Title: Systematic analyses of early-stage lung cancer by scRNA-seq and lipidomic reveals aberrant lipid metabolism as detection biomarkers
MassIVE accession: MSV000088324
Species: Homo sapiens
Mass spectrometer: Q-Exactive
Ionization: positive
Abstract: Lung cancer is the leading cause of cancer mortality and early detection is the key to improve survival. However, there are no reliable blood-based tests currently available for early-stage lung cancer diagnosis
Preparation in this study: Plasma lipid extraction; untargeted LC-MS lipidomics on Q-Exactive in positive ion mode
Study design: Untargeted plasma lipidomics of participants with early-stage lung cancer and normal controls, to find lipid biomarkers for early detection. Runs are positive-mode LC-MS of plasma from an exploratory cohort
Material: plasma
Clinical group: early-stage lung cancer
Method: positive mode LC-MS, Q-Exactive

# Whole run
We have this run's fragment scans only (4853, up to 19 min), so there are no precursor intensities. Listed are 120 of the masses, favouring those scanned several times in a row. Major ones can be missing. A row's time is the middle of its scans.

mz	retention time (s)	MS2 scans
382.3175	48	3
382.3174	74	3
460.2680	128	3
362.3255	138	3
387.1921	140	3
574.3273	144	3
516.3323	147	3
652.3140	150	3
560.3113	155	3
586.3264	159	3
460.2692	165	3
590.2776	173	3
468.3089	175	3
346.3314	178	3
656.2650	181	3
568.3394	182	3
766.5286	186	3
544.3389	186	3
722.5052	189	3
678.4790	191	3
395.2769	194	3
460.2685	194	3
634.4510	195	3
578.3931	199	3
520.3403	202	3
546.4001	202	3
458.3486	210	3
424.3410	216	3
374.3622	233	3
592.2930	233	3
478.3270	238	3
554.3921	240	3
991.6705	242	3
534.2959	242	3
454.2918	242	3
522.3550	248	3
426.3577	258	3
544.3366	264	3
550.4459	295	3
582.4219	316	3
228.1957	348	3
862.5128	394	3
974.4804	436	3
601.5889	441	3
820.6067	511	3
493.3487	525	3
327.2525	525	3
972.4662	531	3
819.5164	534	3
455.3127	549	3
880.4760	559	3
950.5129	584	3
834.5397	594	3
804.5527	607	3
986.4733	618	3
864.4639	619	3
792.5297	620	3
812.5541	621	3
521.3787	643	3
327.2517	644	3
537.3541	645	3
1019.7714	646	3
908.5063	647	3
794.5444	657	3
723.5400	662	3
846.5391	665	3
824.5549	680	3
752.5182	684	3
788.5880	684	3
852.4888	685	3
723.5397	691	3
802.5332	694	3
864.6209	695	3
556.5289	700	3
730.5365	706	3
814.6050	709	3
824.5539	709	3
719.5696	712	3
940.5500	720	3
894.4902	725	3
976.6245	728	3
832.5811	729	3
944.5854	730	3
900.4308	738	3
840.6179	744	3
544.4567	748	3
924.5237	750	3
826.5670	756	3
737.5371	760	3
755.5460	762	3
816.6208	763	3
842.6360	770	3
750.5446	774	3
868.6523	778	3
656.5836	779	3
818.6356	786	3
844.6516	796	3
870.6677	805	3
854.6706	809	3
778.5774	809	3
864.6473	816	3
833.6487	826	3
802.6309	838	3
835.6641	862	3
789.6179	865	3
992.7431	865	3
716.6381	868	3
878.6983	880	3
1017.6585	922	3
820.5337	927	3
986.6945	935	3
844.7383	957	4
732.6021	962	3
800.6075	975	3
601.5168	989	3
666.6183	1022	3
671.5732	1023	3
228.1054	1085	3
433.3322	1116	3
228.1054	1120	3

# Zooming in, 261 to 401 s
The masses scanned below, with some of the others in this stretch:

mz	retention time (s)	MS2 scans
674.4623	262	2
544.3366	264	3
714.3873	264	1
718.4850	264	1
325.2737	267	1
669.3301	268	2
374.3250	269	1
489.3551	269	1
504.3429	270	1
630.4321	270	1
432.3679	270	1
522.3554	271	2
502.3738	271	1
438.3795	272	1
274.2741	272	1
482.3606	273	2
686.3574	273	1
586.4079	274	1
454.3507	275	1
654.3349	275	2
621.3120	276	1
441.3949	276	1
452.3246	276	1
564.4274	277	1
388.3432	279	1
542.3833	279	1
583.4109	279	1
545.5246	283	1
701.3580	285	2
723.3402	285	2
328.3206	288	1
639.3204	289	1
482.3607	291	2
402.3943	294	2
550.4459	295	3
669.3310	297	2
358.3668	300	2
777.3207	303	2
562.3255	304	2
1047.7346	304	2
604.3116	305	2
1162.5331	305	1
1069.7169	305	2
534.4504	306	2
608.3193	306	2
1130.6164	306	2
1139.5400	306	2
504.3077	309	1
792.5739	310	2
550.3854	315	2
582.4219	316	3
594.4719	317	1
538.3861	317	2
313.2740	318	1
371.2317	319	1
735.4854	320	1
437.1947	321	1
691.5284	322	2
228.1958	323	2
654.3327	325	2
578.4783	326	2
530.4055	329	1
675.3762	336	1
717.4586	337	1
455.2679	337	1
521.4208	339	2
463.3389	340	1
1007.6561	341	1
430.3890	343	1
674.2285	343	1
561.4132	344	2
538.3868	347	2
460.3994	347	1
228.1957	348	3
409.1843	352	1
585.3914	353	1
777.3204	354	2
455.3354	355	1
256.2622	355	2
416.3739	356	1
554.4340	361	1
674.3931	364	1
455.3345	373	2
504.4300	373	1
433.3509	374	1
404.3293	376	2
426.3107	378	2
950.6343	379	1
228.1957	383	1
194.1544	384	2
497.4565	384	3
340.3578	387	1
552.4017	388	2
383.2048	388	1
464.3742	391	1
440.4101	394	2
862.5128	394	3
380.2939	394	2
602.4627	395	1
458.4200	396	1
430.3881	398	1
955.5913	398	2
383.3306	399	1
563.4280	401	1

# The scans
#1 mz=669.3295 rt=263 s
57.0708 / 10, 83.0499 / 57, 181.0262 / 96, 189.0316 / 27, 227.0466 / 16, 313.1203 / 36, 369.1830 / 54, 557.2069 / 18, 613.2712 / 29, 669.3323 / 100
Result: Ion C34H55O9P2+, likely [M+H]+ of C34H54O9P2; structure open. (p = 0.84).
Peak assignments: 669.3323 C34H55O9P2+ (precursor); 613.2712 C30H47O9P2+ (loss of C4H8); 557.2069 C26H39O9P2+; 369.1830 C19H30O5P+; 313.1203 C15H22O5P+; 227.0466 C10H12O4P+; 189.0316 C7H10O4P+; 181.0262 C5H10O5P+; 83.0499 C5H7O+; 57.0708 C4H9+
Ranked candidates for C34H54O9P2 [M+H]+: COP(=O)(OCC1(CO)COP(=O)(Oc2ccc(C(C)(C)C)cc2C(C)(C)C)OC1)Oc1ccc(C(C)(C)C)cc1C(C)(C)C (in silico): 0.19; something else: 0.81

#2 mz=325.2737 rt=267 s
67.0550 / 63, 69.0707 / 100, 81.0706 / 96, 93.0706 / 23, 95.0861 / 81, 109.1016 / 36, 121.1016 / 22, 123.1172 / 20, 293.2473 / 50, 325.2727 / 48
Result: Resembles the [M+H]+ spectrum of FA 18:2 (m/z 281.2475); the precursor differs by +C2H4O. That gives C20H36O3 ([M+H]+). Treat the relationship as a lead only.
Peak assignments: 325.2727 C20H37O3+ (precursor); 123.1172 C9H15+; 121.1016 C9H13+; 109.1016 C8H13+; 95.0861 C7H11+; 93.0706 C7H9+; 81.0706 C6H9+; 69.0707 C5H9+; 67.0550 C5H7+

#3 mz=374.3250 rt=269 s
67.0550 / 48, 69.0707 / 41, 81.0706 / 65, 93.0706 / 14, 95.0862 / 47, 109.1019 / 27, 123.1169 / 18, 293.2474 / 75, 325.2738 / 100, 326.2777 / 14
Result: Ion C21H44NO4+, likely [M+NH4]+ of C21H40O4; structure open. (p = 0.79).
Peak assignments: 325.2738 C20H37O3+; 293.2474 C19H33O2+; 123.1169 C9H15+; 109.1019 C8H13+; 95.0862 C7H11+; 93.0706 C7H9+; 81.0706 C6H9+; 69.0707 C5H9+; 67.0550 C5H7+

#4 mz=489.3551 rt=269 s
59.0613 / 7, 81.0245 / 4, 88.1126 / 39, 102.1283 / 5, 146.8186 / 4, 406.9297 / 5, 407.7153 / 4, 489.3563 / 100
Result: Tentative composition C28H50NaO5+. This ion alone may not settle the call.

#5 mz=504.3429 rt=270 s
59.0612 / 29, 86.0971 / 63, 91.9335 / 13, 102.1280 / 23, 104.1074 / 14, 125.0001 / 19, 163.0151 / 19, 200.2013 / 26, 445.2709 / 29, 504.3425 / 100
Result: Tentative formulas, best first: C28H46N3O5+, score 0.10. Losses from the precursor: C3H9N to 445.2709. Low-mass fragments fit 104.1074 C5H14NO+, 102.1280 C6H16N+, 86.0971 C5H12N+, 59.0612 C2H7N2+.

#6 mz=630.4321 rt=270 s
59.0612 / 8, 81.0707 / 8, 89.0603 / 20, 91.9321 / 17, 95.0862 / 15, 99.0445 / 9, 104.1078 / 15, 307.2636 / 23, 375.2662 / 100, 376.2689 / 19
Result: Tentative formulas, best first: C32H60N3O9+, score 0.30. Low-mass fragments fit 104.1078 C5H14NO+, 95.0862 C7H11+, 89.0603 C4H9O2+, 81.0707 C6H9+, 59.0612 C2H7N2+.

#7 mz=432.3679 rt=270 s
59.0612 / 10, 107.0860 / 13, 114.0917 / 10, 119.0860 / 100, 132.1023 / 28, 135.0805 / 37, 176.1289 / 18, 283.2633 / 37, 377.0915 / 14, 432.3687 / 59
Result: Ion C24H50NO5+, likely [M+H]+ of C24H49NO5; structure open. (p = 0.73).
Peak assignments: 432.3687 C24H50NO5+ (precursor); 283.2633 C18H35O2+; 176.1289 C8H18NO3+; 135.0805 C9H11O+; 132.1023 C6H14NO2+; 119.0860 C9H11+; 114.0917 C6H12NO+; 107.0860 C8H11+
Ranked candidates for C24H49NO5 [M+H]+: CCCCCCCCCCCCCCCC(=O)OCCN(CCO)CCOCCO (in silico): 0.13; CCCCCCCCCCCCCCCC(=O)OCCOCCN(CCO)CCO (in silico): 0.04; something else: 0.83

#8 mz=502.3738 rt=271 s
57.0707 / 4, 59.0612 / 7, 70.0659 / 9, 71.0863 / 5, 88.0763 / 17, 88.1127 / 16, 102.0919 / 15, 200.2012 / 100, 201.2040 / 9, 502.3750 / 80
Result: Tentative formulas, best first: C27H52NO7+, score 0.53. If C27H52NO7+: assigned ions: 200.2012 C12H26NO+, 102.0919 C5H12NO+, 88.1127 C5H14N+, 88.0763 C4H10NO+, 71.0863 C5H11+, 70.0659 C4H8N+, 57.0707 C4H9+.

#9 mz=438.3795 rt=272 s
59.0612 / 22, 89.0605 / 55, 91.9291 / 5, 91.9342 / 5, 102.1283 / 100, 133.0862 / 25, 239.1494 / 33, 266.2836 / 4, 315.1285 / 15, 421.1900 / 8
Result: Tentative composition C23H52NO6+. (p = 0.76). Class: Organooxygen compounds.
Peak assignments: 239.1494 C10H23O6+

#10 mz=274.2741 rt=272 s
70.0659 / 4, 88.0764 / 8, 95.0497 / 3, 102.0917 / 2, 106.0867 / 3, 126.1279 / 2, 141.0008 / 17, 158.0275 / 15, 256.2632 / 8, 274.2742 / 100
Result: The ion is C16H36NO2+.

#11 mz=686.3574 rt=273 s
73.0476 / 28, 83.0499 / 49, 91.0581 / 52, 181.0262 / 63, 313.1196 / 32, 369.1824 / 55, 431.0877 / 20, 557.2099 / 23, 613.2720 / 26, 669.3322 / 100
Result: Elutes with scan 1, and together they fit one molecule, C34H54O9P2, as [M+H]+ there and [M+NH4]+ here. So this ion is probably C34H58NO9P2+.
Peak assignments: 669.3322 C34H55O9P2+ (loss of NH3); 613.2720 C30H47O9P2+ (loss of C4H11N); 557.2099 C26H39O9P2+; 369.1824 C19H30O5P+; 313.1196 C15H22O5P+; 181.0262 C5H10O5P+; 83.0499 C5H7O+

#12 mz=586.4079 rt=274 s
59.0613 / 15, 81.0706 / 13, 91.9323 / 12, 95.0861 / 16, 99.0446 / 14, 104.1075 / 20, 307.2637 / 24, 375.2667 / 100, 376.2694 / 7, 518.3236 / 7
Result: Low-mass fragments fit 104.1075 C5H14NO+, 95.0861 C7H11+, 81.0706 C6H9+, 59.0613 C2H7N2+.

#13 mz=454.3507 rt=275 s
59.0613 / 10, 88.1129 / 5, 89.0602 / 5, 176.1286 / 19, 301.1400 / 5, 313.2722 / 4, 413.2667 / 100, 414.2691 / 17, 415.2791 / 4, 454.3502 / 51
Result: Elutes with scan 7, and the two masses fit one molecule, C24H49NO5, as [M+H]+ there and [M+Na]+ here. Going by this scan only: Low-mass fragments fit 88.1129 C5H14N+, 59.0613 C2H7N2+.

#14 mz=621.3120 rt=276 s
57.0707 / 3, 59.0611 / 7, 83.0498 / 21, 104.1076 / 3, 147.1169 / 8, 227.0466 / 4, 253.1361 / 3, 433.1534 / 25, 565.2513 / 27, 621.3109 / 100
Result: Tentative composition C33H51O7P2+. (p = 0.58).
Peak assignments: 621.3109 C33H51O7P2+ (precursor); 565.2513 C29H43O7P2+ (loss of C4H8); 433.1534 C19H31O7P2+; 227.0466 C10H12O4P+; 147.1169 C11H15+; 83.0498 C5H7O+; 57.0707 C4H9+

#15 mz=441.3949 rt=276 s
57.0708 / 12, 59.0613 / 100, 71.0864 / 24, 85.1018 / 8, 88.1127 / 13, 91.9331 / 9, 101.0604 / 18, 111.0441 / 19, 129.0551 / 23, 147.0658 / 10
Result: Ion C27H53O4+, likely [M+H]+ of C27H52O4; structure open. Some main peaks are unassigned, so the spectrum may be mixed.

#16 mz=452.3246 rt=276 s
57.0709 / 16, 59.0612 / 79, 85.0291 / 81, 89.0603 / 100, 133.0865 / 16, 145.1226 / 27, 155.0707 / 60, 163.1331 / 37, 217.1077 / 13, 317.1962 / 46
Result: Tentatively Bis[2-(2-butoxyethoxy)ethyl] hexandioate, CCCCOCCOCCOC(=O)CCCCC(=O)OCCOCCOCCCC (C22H42O8, [M+NH4]+). (p = 0.68).
Peak assignments: 217.1077 C10H17O5+; 163.1331 C8H19O3+; 155.0707 C8H11O3+; 145.1226 C8H17O2+; 133.0865 C6H13O3+; 89.0603 C4H9O2+; 85.0291 C4H5O2+; 57.0709 C4H9+
Ranked candidates for C22H42O8 [M+NH4]+: Bis[2-(2-butoxyethoxy)ethyl] hexandioate, CCCCOCCOCCOC(=O)CCCCC(=O)OCCOCCOCCCC: 0.68; bis[2-(2-butoxyethoxy)ethyl] 2-propylpropanedioate, CCCCOCCOCCOC(=O)C(CCC)C(=O)OCCOCCOCCCC: 0.09; bis[2-(2-butoxyethoxy)ethyl] 2-methylpentanedioate, CCCCOCCOCCOC(=O)CCC(C)C(=O)OCCOCCOCCCC: 0.04; bis[2-(2-butoxyethoxy)ethyl] 3-methylpentanedioate, CCCCOCCOCCOC(=O)CC(C)CC(=O)OCCOCCOCCCC: 0.03; something else: 0.16

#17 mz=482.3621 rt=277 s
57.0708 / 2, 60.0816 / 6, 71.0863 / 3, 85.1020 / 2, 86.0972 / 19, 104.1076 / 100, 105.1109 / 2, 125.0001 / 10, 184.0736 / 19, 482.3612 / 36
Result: Lipid LPC O-16:0 (C24H52NO6P, [M+H]+), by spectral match. Branching and the place of the chain on the backbone are not determined. Class: ether lysophosphatidylcholine.
Peak assignments: 482.3612 C24H53NO6P+ (precursor); 184.0736 C5H15NO4P+; 125.0001 C2H6O4P+; 104.1076 C5H14NO+; 86.0972 C5H12N+; 85.1020 C6H13+; 71.0863 C5H11+; 60.0816 C3H10N+; 57.0708 C4H9+

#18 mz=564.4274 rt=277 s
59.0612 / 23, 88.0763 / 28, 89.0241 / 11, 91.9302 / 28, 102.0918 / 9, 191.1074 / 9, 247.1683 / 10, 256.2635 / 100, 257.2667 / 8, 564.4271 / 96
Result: Low-mass fragments fit 89.0241 C3H5O3+, 88.0763 C4H10NO+, 59.0612 C2H7N2+.

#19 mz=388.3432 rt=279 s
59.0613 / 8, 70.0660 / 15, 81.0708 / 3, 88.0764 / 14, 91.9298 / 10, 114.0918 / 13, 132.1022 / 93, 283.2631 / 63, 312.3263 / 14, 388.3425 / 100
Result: Tentatively 2-[bis(2-hydroxyethyl)amino]ethyl hexadecanoate, CCCCCCCCCCCCCCCC(=O)OCCN(CCO)CCO or a related isomer (C22H45NO4, [M+H]+). (p = 0.68). Class: Fatty Acyls.
Peak assignments: 388.3425 C22H46NO4+ (precursor); 312.3263 C20H42NO+ (loss of C2H4O3); 283.2631 C18H35O2+; 132.1022 C6H14NO2+; 114.0918 C6H12NO+; 88.0764 C4H10NO+; 70.0660 C4H8N+

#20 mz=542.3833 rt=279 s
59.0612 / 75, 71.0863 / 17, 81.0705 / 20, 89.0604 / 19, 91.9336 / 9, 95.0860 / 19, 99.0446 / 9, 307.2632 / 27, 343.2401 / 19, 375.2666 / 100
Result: Low-mass fragments fit 95.0860 C7H11+, 89.0604 C4H9O2+, 81.0705 C6H9+, 71.0863 C5H11+, 59.0612 C2H7N2+.

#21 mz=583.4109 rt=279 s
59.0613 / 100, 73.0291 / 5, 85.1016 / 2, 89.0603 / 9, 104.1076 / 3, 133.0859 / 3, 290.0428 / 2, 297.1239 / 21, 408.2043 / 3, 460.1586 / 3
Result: Tentative formulas, best first: C35H55N2O5+, score 0.22. Low-mass fragments fit 89.0603 C4H9O2+, 73.0291 C3H5O2+, 59.0613 C2H7N2+.

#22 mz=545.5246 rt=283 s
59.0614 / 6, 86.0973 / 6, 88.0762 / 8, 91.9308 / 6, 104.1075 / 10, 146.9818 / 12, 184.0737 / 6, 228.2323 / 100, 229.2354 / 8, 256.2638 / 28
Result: Tentative formulas, best first: C32H69N2O4+, score 0.13. Low-mass fragments fit 104.1075 C5H14NO+, 88.0762 C4H10NO+, 86.0973 C5H12N+, 59.0614 C2H7N2+.

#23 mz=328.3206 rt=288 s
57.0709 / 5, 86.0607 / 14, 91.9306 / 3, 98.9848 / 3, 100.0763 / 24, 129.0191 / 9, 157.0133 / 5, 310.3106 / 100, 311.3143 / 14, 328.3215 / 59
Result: Ion C20H42NO2+, likely [M+H]+ of C20H41NO2; structure open. (p = 0.86).
Peak assignments: 328.3215 C20H42NO2+ (precursor); 310.3106 C20H40NO+ (loss of H2O); 100.0763 C5H10NO+; 86.0607 C4H8NO+; 57.0709 C4H9+

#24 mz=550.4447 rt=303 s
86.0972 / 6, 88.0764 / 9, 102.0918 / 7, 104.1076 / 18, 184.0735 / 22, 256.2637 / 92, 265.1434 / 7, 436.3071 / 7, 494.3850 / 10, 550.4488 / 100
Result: Formula only (level 4): C33H59NO5, [M+H]+.
Peak assignments: 550.4488 C33H60NO5+ (precursor); 494.3850 C29H52NO5+ (loss of C4H8); 436.3071 C25H42NO5+; 265.1434 C15H21O4+; 256.2637 C16H34NO+; 104.1076 C5H14NO+; 102.0918 C5H12NO+; 88.0764 C4H10NO+; 86.0972 C5H12N+

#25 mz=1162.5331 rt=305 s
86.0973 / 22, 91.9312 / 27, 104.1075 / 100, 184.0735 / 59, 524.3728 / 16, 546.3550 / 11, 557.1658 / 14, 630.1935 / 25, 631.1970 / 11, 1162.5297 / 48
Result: Low-mass fragments fit 104.1075 C5H14NO+, 86.0973 C5H12N+.

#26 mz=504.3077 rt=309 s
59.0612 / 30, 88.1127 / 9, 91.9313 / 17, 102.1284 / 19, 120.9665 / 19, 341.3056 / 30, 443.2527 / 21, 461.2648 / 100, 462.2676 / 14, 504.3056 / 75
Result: C23H48NO7P, [M+Na]+: LPE 18:0 or an isomer (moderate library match). Compound class: lysophosphatidylethanolamine.
Peak assignments: 504.3056 C23H48NNaO7P+ (precursor); 461.2648 C21H43NaO7P+ (loss of C2H5N); 443.2527 C21H41NaO6P+ (loss of C2H7NO); 341.3056 C21H41O3+

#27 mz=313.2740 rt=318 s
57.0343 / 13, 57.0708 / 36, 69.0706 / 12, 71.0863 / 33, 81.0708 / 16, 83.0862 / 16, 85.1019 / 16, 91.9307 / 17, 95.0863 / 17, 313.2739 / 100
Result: Lipid MG 16:0 (C19H38O4, [M+H-H2O]+); chains and positions are not fixed. (p = 0.91).
Peak assignments: 313.2739 C19H37O3+ (precursor); 95.0863 C7H11+; 85.1019 C6H13+; 83.0862 C6H11+; 81.0708 C6H9+; 71.0863 C5H11+; 69.0706 C5H9+; 57.0708 C4H9+; 57.0343 C3H5O+

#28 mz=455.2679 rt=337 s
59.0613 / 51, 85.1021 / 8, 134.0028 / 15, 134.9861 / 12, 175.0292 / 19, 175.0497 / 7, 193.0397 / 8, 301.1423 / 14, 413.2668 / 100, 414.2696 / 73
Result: Low-mass fragments fit 85.1021 C6H13+, 59.0613 C2H7N2+.

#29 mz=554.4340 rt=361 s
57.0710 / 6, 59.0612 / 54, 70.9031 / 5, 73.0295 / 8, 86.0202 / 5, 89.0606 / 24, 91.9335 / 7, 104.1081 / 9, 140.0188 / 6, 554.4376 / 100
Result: Low-mass fragments fit 104.1081 C5H14NO+, 89.0606 C4H9O2+, 73.0295 C3H5O2+, 59.0612 C2H7N2+, 57.0710 C4H9+.

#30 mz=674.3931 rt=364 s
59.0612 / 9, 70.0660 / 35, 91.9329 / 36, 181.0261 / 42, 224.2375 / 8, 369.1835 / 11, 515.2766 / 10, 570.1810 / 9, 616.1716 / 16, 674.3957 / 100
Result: Low-mass fragments fit 70.0660 C4H8N+, 59.0612 C2H7N2+.

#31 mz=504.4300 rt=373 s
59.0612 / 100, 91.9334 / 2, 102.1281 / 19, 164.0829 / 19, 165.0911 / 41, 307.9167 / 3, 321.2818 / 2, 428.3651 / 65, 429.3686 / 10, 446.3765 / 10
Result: Low-mass fragments fit 102.1281 C6H16N+, 59.0612 C2H7N2+.

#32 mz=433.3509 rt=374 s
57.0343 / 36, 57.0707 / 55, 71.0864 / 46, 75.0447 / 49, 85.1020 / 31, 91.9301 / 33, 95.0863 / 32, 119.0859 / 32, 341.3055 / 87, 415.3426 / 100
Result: Ion C24H49O6+, likely [M+H]+ of C24H48O6; structure open. (p = 0.99). Class: Glycerolipids.
Peak assignments: 415.3426 C24H47O5+ (loss of H2O); 341.3055 C21H41O3+ (loss of C3H8O3); 119.0859 C9H11+; 95.0863 C7H11+; 85.1020 C6H13+; 75.0447 C3H7O2+; 71.0864 C5H11+; 57.0707 C4H9+; 57.0343 C3H5O+
Ranked candidates for C24H48O6 [M+H]+: 3-(2,3-Dihydroxypropoxy)-2-hydroxypropyl stearate, CCCCCCCCCCCCCCCCCC(=O)OCC(O)COCC(O)CO: 0.44; CCCCCCCCCCCCCCCCCC(=O)OC(CO)COCC(O)CO: 0.05; [2-(2,3-dihydroxypropoxy)-3-hydroxypropyl] octadecanoate, CCCCCCCCCCCCCCCCCC(=O)OCC(CO)OCC(O)CO: 0.04; something else: 0.47

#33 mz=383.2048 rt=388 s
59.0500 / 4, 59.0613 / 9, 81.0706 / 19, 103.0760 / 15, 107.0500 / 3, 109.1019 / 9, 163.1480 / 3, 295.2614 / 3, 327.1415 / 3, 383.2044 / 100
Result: [M+Na]+ of C18H32O7, probably Tributyl citrate, CCCCOC(=O)CC(O)(CC(=O)OCCCC)C(=O)OCCCC. (p = 0.76).
Peak assignments: 383.2044 C18H32NaO7+ (precursor); 327.1415 C14H24NaO7+ (loss of C4H8); 163.1480 C12H19+; 109.1019 C8H13+; 107.0500 C7H7O+; 103.0760 C5H11O2+ (*C(=O)OCCCC); 81.0706 C6H9+; 59.0500 C3H7O+
Ranked candidates for C18H32O7 [M+Na]+: Tributyl citrate, CCCCOC(=O)CC(O)(CC(=O)OCCCC)C(=O)OCCCC: 0.76; something else: 0.24

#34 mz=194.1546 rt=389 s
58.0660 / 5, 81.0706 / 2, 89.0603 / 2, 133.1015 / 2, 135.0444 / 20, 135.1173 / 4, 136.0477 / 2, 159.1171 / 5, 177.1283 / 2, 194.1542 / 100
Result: Ion C12H20NO+, likely [M+H]+ of C12H19NO; structure open.

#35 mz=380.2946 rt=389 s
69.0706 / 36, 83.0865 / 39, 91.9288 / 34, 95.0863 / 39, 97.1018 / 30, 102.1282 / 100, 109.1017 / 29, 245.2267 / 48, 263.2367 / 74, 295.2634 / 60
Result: Tentative formulas, best first: C19H43NO4P+, score 0.20. Low-mass fragments fit 109.1017 C8H13+, 102.1282 C6H16N+, 97.1018 C7H13+, 95.0863 C7H11+, 83.0865 C6H11+, 69.0706 C5H9+.

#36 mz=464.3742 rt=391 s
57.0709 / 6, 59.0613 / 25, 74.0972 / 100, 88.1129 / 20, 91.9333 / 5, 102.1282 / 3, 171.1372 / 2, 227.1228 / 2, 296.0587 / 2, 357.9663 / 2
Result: Tentative composition C28H50NO4+. A better scan would help confirm this. (p = 0.83).
Peak assignments: 88.1129 C5H14N+; 74.0972 C4H12N+; 57.0709 C4H9+

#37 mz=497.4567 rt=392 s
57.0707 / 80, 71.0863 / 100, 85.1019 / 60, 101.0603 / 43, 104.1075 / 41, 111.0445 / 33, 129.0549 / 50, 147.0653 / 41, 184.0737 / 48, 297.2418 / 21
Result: Low-mass fragments fit 104.1075 C5H14NO+, 85.1019 C6H13+, 71.0863 C5H11+, 57.0707 C4H9+.

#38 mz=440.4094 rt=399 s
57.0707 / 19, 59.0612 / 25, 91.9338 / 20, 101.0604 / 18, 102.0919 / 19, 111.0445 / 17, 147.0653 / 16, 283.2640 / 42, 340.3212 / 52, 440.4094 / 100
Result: Ion C27H54NO3+, likely [M+H]+ of C27H53NO3; structure open. A better scan would help confirm this. (p = 0.90).
Peak assignments: 440.4094 C27H54NO3+ (precursor); 340.3212 C21H42NO2+; 283.2640 C18H35O2+; 111.0445 C6H7O2+; 102.0919 C5H12NO+; 101.0604 C5H9O2+; 57.0707 C4H9+
Ranked candidates for C27H53NO3 [M+H]+: CCCCCCCCCCCCCCCC(=O)OCCN1C(C)(C)CC(O)CC1(C)C (in silico): 0.18; something else: 0.82

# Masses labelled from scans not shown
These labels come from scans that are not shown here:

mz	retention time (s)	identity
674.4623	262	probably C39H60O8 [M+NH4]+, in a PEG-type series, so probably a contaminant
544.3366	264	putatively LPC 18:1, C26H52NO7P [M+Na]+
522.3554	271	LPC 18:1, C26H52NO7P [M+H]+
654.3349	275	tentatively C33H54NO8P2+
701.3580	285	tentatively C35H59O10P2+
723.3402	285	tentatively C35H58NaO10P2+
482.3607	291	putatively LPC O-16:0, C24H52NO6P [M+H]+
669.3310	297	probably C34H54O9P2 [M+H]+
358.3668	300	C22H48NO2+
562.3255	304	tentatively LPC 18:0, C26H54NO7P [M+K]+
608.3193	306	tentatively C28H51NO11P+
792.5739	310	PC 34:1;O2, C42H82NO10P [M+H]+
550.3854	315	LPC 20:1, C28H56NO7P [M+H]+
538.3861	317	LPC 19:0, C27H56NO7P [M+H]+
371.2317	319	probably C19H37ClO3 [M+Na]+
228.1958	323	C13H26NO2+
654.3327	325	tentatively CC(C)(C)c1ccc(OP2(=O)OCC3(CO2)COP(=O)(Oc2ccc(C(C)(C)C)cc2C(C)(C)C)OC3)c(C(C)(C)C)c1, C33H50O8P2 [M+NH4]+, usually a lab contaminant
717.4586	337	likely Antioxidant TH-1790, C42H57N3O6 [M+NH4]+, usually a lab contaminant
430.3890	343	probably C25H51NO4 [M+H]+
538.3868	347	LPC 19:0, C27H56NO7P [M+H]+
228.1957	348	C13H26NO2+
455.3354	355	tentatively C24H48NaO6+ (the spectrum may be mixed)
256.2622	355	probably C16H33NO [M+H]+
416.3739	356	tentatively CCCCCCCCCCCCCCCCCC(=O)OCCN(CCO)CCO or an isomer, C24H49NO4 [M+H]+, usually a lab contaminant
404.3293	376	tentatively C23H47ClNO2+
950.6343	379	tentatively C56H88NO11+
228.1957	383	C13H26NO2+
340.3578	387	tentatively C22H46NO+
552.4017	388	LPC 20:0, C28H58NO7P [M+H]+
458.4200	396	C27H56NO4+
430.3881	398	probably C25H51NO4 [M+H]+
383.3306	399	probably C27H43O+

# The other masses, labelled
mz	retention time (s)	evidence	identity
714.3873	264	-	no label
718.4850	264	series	likely an ethoxylated polymer, one of a series 44.026 Da apart in neutral mass
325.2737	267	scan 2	probably C20H36O3 [M+H]+
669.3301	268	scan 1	probably C34H54O9P2 [M+H]+
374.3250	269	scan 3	probably C21H40O4 [M+NH4]+
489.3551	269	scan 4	tentatively C28H50NaO5+
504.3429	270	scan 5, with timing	probably [M+Na]+ of the molecule that gives 482.3606 (putatively LPC O-16:0)
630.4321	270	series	likely an ethoxylated polymer, one of a series 44.026 Da apart in neutral mass
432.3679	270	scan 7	probably C24H49NO5 [M+H]+
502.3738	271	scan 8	no label
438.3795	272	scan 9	tentatively C23H52NO6+
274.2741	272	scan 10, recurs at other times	probably C16H36NO2+ (perhaps background, or a peak's tail)
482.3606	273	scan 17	putatively LPC O-16:0, C24H52NO6P [M+H]+
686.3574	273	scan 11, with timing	probably [M+NH4]+ of the molecule that gives 669.3301 (C34H54O9P2)
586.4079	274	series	likely an ethoxylated polymer, one of a series 44.026 Da apart in neutral mass
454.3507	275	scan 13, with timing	probably [M+Na]+ of the molecule that gives 432.3679 (C24H49NO5)
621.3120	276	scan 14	tentatively C33H51O7P2+
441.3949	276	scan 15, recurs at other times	probably C27H52O4 [M+H]+ (the spectrum may be mixed) (perhaps background, or a peak's tail)
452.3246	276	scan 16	tentatively Bis[2-(2-butoxyethoxy)ethyl] hexandioate, C22H42O8 [M+NH4]+, usually a lab contaminant
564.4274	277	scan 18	no label
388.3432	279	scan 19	tentatively 2-[bis(2-hydroxyethyl)amino]ethyl hexadecanoate or an isomer, C22H45NO4 [M+H]+, usually a lab contaminant
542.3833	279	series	likely an ethoxylated polymer, one of a series 44.026 Da apart in neutral mass
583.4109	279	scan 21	no label
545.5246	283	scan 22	no label
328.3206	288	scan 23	probably C20H41NO2 [M+H]+
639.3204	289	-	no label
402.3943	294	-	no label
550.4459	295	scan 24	probably C33H59NO5 [M+H]+
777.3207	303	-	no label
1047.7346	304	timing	probably [2M+H]+ of the molecule that gives 562.3255 (tentatively LPC 18:0)
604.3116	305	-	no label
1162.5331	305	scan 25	no label
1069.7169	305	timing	probably [2M+Na]+ of the molecule that gives 562.3255 (tentatively LPC 18:0)
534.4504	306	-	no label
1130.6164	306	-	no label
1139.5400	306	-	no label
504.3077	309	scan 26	tentatively LPE 18:0 or an isomer, C23H48NO7P [M+Na]+
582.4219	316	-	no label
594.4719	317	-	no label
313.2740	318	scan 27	MG 16:0, C19H38O4 [M+H-H2O]+
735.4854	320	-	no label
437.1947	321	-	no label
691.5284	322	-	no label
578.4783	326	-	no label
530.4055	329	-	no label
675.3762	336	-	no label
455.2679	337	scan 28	no label
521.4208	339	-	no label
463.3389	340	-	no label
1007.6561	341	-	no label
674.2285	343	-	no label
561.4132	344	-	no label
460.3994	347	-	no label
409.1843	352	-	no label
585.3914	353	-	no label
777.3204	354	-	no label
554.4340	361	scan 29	no label
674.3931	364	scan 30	no label
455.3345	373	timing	probably [M+Na]+ of the molecule that gives 433.3509 (C24H48O6)
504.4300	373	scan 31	no label
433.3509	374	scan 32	probably C24H48O6 [M+H]+
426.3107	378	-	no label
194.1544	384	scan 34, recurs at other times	probably C12H19NO [M+H]+ (perhaps background, or a peak's tail)
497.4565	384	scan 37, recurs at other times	no label (perhaps background, or a peak's tail)
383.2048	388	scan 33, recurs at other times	likely Tributyl citrate, C18H32O7 [M+Na]+, usually a lab contaminant (perhaps background, or a peak's tail)
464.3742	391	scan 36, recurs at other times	tentatively C28H50NO4+ (perhaps background, or a peak's tail)
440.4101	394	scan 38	probably C27H53NO3 [M+H]+
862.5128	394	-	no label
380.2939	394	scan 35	no label
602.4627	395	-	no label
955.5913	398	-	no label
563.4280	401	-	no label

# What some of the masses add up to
- At 268 s, 2 masses probably come from one molecule, C34H54O9P2: 669.3301 [M+H]+ and 686.3574 [M+NH4]+.
- At 270 s, 2 masses probably come from one molecule, C24H49NO5: 432.3679 [M+H]+ and 454.3507 [M+Na]+.
- At 273 s, 2 masses probably come from one molecule, putatively LPC O-16:0 (C24H52NO6P): 482.3606 [M+H]+ and 504.3429 [M+Na]+.
- At 304 s, 3 masses probably come from one molecule, tentatively LPC 18:0 (C26H54NO7P): 562.3255 [M+K]+, 1047.7346 [2M+H]+ and 1069.7169 [2M+Na]+.
- At 374 s, 2 masses probably come from one molecule, C24H48O6: 433.3509 [M+H]+ and 455.3345 [M+Na]+.